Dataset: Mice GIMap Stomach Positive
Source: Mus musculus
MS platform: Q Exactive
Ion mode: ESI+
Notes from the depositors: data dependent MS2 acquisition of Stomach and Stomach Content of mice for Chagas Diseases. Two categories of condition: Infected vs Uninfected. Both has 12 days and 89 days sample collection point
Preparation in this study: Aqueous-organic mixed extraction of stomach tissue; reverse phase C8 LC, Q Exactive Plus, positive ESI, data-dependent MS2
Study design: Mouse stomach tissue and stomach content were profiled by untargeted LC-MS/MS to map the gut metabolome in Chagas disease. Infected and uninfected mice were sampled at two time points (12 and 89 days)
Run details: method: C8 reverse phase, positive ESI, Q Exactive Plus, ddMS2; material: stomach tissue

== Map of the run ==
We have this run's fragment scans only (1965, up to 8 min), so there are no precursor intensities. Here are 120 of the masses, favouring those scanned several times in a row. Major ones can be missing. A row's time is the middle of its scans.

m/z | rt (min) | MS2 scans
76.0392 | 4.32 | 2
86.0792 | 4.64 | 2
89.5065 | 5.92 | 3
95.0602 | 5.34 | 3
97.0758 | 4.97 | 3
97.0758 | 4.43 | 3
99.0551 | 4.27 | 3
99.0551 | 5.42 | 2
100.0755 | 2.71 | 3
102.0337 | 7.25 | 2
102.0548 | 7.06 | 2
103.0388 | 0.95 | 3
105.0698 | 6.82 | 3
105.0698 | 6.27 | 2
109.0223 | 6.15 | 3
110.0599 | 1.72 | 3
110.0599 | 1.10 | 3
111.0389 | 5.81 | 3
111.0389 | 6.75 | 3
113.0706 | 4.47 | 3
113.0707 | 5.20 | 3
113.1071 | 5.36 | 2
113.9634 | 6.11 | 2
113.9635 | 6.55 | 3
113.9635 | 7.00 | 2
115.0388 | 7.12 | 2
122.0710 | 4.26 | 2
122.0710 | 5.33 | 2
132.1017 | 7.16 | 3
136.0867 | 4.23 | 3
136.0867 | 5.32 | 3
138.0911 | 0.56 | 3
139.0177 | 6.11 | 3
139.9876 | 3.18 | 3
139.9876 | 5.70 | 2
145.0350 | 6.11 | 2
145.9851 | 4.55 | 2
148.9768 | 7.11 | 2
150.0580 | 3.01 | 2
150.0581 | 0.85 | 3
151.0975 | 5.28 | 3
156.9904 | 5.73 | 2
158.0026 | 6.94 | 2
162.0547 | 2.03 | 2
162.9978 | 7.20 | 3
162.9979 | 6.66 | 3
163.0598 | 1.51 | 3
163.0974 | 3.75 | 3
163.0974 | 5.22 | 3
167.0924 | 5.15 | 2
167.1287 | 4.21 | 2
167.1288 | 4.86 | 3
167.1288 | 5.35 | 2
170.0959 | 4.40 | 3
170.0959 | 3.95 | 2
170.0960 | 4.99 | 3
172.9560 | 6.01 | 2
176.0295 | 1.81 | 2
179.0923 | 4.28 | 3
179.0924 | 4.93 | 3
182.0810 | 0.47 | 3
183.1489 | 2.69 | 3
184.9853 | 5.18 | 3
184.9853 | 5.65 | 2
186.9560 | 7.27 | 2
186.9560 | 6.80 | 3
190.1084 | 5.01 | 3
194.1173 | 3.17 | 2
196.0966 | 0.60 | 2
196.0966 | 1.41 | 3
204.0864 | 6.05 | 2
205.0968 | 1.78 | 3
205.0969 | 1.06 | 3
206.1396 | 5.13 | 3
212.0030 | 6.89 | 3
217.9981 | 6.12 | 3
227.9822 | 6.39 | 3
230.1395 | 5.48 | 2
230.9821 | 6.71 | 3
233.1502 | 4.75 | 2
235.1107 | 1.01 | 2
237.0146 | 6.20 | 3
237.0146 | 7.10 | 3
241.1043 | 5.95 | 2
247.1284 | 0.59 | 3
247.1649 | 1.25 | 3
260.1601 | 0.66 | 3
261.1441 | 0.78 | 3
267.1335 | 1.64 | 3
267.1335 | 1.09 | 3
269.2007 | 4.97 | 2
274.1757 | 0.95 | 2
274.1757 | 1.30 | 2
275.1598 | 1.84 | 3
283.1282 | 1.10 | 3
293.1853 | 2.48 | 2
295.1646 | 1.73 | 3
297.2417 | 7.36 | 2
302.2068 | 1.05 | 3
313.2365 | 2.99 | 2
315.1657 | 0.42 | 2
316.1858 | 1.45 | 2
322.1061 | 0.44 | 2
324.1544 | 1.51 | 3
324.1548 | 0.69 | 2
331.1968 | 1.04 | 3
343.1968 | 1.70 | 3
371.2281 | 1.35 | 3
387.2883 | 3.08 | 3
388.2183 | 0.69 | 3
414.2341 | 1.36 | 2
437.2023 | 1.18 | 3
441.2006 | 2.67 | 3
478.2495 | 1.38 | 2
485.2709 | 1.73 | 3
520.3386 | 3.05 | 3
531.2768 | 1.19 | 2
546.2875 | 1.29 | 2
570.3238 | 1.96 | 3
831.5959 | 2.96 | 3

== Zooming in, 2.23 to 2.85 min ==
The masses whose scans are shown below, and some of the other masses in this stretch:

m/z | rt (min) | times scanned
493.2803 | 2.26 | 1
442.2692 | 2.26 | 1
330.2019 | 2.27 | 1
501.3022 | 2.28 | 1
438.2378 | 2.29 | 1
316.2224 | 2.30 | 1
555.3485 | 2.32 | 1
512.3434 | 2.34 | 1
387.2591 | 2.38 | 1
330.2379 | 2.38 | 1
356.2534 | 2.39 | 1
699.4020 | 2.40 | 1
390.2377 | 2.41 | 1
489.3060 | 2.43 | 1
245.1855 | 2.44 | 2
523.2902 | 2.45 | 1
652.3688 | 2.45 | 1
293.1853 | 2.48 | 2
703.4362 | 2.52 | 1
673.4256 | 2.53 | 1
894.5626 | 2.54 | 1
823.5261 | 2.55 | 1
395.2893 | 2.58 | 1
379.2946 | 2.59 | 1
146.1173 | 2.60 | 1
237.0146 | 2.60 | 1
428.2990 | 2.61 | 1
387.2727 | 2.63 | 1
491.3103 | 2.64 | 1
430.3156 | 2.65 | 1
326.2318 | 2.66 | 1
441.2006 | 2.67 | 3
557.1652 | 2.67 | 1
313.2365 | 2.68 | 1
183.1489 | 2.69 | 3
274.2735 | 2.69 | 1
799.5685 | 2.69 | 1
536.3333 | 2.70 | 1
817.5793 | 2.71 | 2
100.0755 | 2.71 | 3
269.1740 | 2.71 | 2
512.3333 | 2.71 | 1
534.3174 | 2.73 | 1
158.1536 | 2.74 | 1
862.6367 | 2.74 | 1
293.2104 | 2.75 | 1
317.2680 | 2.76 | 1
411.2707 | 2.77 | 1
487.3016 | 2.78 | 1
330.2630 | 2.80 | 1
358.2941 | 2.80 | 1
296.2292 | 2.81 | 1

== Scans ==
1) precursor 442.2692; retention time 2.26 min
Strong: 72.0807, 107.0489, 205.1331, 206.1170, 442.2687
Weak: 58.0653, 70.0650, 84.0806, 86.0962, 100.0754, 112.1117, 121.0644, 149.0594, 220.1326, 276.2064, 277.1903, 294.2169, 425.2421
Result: Assigned ions: 206.1170 C12H16NO2+, 107.0489 C7H7O+, 72.0807 C4H10N+. Ion C25H36N3O4+, likely [M+H]+ of C25H35N3O4; structure open. Likely class: Phenols.
Chance of each structure for C25H35N3O4 [M+H]+: NCCCCN(CCCNC(=O)CCc1ccc(O)cc1)C(=O)CCc1ccc(O)cc1 (in silico): 0.17 | O=C(CCc1ccc(O)cc1)NCCCCNCCCNC(=O)CCc1ccc(O)cc1 (in silico): 0.03 | none of these: 0.80

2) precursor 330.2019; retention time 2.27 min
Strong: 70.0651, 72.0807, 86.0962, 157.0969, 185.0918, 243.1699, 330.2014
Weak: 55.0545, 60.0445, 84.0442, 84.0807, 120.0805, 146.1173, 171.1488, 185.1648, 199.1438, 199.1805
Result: Ion C15H28N3O5+, likely [M+H]+ of C15H27N3O5; structure open. Likely class: Carboxylic acids and derivatives. This scan alone may not settle the call.
Chance of each structure for C15H27N3O5 [M+H]+: Thr-Ile-Pro, CCC(C)C(NC(=O)C(N)C(C)O)C(=O)N1CCCC1C(=O)O: 0.15 | Thr-Pro-Ile, CCC(C)C(NC(=O)C1CCCN1C(=O)C(N)C(C)O)C(=O)O: 0.03 | none of these: 0.82

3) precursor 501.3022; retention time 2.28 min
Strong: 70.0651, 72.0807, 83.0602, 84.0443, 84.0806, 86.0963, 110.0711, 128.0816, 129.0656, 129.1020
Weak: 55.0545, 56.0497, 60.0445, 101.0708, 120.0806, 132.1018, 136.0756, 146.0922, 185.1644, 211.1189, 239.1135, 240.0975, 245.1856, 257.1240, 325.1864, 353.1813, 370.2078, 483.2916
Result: Fragments: 86.0963 C5H12N+, 84.0443 C4H6NO+, 72.0807 C4H10N+, 70.0651 C4H8N+. Ion C22H41N6O7+, likely [M+H]+ of C22H40N6O7; structure open. Likely class: Polypeptides.

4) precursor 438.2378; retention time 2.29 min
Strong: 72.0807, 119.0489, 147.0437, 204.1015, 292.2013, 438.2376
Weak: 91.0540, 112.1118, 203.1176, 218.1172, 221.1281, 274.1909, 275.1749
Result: Marker ions: 147.0437 coumaroyl acylium. Tentative: Dicoumaroyl Spermidine (C25H31N3O4, [M+H]+), O=C(C=Cc1ccc(O)cc1)NCCCCNCCCNC(=O)C=Cc1ccc(O)cc1, or a close isomer. (Benzene and substituted derivatives)

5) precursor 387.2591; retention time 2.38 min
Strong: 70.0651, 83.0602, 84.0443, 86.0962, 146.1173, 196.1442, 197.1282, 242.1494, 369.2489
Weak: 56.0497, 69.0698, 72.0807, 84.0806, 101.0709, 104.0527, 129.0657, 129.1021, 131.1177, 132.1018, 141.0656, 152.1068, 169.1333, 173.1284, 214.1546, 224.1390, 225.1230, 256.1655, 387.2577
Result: Assigned ions: 146.1173 C7H16NO2+, 86.0962 C5H12N+. Ion C18H35N4O5+, likely [M+H]+ of C18H34N4O5; structure open.

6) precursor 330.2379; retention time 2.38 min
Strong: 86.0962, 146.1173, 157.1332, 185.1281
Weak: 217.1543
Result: Assigned ions: 157.1332 C8H17N2O+, 146.1173 C7H16NO2+, 86.0962 C5H12N+. Ion C16H32N3O4+, likely [M+H]+ of C16H31N3O4; structure open. Likely class: Polypeptides.

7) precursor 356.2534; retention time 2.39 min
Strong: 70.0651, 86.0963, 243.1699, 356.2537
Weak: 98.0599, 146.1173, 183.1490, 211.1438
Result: Fragment formulas: 243.1699 C12H23N2O3+, 211.1438 C11H19N2O2+, 86.0963 C5H12N+, 70.0651 C4H8N+. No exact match. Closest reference: diprotin A, CCC(C)C(N)C(=O)N1CCCC1C(=O)NC(C(=O)O)C(C)CC ([M+H]+ 342.2387), shifted by +14.0157 (+CH2). Ion C18H34N3O4+, neutral C18H33N3O4. Most simply one more CH2 (methylated form or homolog), position undetermined.

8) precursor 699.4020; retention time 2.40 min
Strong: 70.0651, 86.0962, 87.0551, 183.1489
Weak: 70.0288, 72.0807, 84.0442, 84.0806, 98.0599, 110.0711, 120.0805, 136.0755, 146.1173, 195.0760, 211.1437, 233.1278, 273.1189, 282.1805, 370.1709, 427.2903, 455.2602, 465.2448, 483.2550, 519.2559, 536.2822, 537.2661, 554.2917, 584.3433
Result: Low-mass fragments fit 136.0755 C8H10NO+, 87.0551 C3H7N2O+, 86.0962 C5H12N+, 72.0807 C4H10N+, 70.0651 C4H8N+. Often a marker: 86.0962 (leucine or isoleucine immonium), 70.0651 (proline immonium); isomers are possible.

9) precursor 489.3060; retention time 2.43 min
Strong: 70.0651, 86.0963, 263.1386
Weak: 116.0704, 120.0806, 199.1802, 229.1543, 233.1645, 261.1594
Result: Fragments: 263.1386 C14H19N2O3+, 86.0963 C5H12N+, 70.0651 C4H8N+. The ion is C26H41N4O5+. Likely class: Polypeptides.

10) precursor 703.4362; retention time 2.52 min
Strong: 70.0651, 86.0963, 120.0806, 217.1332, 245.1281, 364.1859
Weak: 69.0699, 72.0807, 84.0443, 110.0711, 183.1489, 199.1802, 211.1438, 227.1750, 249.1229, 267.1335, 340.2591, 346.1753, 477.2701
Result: Peaks explained: 364.1859 C18H26N3O5+, 245.1281 C14H17N2O2+, 217.1332 C13H17N2O+, 120.0806 C8H10N+, 86.0963 C5H12N+, 70.0651 C4H8N+. Ion C36H59N6O8+, likely [M+H]+ of C36H58N6O8; structure open.
Chance of each structure for C36H58N6O8 [M+H]+: CCC(C)C(NC(=O)C(N)CC(C)C)C(=O)NC(Cc1ccccc1)C(=O)N1CCCC1C(=O)NC(CC(C)C)C(=O)NC(C(=O)O)C(C)O (in silico): 0.11 | none of these: 0.89

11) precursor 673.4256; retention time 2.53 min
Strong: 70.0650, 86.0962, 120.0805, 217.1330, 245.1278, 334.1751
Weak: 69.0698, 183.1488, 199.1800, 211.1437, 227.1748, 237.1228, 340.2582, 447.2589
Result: Low-mass fragments fit 120.0805 C8H10N+, 86.0962 C5H12N+, 70.0650 C4H8N+. Often a marker: 120.0805 (phenylalanine immonium), 86.0962 (leucine or isoleucine immonium), 70.0650 (proline immonium); isomers are possible.

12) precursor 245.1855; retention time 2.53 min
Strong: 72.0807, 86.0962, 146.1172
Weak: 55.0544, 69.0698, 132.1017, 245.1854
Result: Fragment formulas: 146.1172 C7H16NO2+, 132.1017 C6H14NO2+, 86.0962 C5H12N+, 72.0807 C4H10N+. Ion C12H25N2O3+, likely [M+H]+ of C12H24N2O3; structure open. Likely class: Carboxylic acids and derivatives.

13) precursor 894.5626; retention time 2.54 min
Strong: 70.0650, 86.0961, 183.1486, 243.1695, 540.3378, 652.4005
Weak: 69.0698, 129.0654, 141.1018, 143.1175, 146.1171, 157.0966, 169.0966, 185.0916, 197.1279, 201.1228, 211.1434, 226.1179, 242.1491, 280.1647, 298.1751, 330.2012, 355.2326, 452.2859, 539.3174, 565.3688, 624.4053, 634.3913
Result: Low-mass fragments fit 157.0966 C7H13N2O2+, 86.0961 C5H12N+, 70.0650 C4H8N+. Often a marker: 86.0961 (leucine or isoleucine immonium), 70.0650 (proline immonium); isomers are possible.

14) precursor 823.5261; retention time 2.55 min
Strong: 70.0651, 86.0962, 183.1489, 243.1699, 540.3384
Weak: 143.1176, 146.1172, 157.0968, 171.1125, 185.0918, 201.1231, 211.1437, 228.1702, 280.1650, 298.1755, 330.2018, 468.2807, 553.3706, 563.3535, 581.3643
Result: Tentative composition C38H72N8NaO10+. This ion alone may not settle the call.

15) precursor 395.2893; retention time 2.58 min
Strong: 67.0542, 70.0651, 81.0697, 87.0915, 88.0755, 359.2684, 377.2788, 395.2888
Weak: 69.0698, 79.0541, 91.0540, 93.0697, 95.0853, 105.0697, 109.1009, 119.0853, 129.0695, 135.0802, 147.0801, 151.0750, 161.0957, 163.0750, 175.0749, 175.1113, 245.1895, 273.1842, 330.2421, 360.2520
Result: Fragment formulas: 377.2788 C22H37N2O3+, 359.2684 C22H35N2O2+, 87.0915 C4H11N2+, 70.0651 C4H8N+. Ion C22H39N2O4+, likely [M+H]+ of C22H38N2O4; structure open.

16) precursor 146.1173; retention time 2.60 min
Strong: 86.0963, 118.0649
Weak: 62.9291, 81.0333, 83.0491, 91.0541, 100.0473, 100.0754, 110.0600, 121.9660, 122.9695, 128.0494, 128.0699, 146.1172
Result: The ion is C7H16NO2+. Likely class: Carboxylic acids and derivatives. This scan alone may not settle the call.

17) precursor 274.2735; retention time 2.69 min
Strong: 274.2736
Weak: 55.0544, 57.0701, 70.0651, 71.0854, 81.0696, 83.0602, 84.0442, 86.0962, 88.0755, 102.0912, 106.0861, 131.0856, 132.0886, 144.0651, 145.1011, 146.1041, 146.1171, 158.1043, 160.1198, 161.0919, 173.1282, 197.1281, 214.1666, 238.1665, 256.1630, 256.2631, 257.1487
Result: [M+H]+ of C16H35NO2; a weak lead is Lauryldiethanolamine, CCCCCCCCCCCCN(CCO)CCO or something close to it.

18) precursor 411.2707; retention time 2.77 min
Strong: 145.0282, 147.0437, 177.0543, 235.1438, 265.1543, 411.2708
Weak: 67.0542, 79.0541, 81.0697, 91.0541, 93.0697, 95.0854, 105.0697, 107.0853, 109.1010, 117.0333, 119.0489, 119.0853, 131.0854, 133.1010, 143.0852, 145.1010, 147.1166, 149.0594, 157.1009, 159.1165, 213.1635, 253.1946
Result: Low-mass fragments fit 145.1010 C11H13+, 119.0853 C9H11+, 105.0697 C8H9+, 95.0854 C7H11+, 91.0541 C7H7+.

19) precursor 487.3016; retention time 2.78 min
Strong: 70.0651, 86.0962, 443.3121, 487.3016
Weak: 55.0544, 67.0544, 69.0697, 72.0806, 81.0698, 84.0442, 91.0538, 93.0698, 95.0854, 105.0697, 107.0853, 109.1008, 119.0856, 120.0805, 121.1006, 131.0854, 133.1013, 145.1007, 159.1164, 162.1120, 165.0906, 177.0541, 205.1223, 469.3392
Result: Candidate ion formulas, none certain: C25H47N2O3S2+, score 0.21. Losses from the precursor: CO2 to 443.3121. Low-mass fragments fit 95.0854 C7H11+, 93.0698 C7H9+, 86.0962 C5H12N+, 81.0698 C6H9+, 70.0651 C4H8N+. Often a marker: 86.0962 (leucine or isoleucine immonium), 70.0651 (proline immonium); isomers are possible.

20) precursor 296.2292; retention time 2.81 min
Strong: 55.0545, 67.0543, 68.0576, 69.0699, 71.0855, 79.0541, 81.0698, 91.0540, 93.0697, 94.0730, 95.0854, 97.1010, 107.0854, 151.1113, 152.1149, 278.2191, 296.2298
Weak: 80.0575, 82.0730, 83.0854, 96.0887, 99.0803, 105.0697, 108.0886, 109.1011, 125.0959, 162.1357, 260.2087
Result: The ion is C18H31O3+. Likely class: Fatty Acyls. What was isolated is the M+1 isotope of that ion.

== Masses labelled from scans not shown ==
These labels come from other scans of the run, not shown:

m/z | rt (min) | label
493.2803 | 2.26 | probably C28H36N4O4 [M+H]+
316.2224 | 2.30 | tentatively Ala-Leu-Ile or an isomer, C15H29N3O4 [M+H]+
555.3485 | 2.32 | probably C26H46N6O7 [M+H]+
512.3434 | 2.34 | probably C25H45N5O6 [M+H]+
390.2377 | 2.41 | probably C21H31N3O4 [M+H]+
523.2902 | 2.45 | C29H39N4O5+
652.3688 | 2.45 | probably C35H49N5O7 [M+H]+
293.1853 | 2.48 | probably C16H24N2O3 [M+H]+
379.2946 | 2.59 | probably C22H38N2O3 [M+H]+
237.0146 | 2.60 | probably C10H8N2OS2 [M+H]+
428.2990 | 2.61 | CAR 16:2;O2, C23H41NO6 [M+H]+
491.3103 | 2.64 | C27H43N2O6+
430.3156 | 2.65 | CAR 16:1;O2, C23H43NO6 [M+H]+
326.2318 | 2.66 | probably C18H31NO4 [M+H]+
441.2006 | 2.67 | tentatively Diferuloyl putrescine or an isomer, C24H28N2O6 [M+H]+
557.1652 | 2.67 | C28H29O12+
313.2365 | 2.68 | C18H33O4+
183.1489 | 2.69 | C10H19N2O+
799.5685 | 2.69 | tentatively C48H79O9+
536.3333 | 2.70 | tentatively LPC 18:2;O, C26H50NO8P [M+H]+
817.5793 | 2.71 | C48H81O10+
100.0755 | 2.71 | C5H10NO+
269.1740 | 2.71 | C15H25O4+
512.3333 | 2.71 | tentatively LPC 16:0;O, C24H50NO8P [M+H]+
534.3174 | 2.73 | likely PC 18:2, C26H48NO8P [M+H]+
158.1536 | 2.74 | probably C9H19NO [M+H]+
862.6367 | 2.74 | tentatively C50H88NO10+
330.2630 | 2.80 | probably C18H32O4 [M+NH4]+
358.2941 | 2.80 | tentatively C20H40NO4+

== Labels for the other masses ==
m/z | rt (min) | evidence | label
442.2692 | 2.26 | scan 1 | probably C25H35N3O4 [M+H]+
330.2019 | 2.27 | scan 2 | probably C15H27N3O5 [M+H]+
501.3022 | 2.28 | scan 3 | probably C22H40N6O7 [M+H]+
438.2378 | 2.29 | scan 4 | tentatively Dicoumaroyl Spermidine or an isomer, C25H31N3O4 [M+H]+
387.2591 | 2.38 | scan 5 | probably C18H34N4O5 [M+H]+
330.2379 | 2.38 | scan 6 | probably C16H31N3O4 [M+H]+
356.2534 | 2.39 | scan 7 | probably C18H33N3O4 [M+H]+
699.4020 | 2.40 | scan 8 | unlabelled
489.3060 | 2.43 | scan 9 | C26H41N4O5+
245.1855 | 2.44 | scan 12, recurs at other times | probably C12H24N2O3 [M+H]+ (perhaps background, or a peak's tail)
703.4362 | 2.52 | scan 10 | probably C36H58N6O8 [M+H]+
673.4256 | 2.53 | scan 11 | unlabelled
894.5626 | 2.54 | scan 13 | unlabelled
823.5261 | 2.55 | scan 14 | tentatively C38H72N8NaO10+
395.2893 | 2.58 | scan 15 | probably C22H38N2O4 [M+H]+
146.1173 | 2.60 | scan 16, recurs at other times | probably C7H16NO2+ (perhaps background, or a peak's tail)
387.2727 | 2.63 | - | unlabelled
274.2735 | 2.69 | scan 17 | tentatively Lauryldiethanolamine or an isomer, C16H35NO2 [M+H]+, usually a lab contaminant
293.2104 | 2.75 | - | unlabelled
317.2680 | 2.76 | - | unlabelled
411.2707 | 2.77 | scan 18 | unlabelled
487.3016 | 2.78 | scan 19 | unlabelled
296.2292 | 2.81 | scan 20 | perhaps an isotope peak of C18H31O3+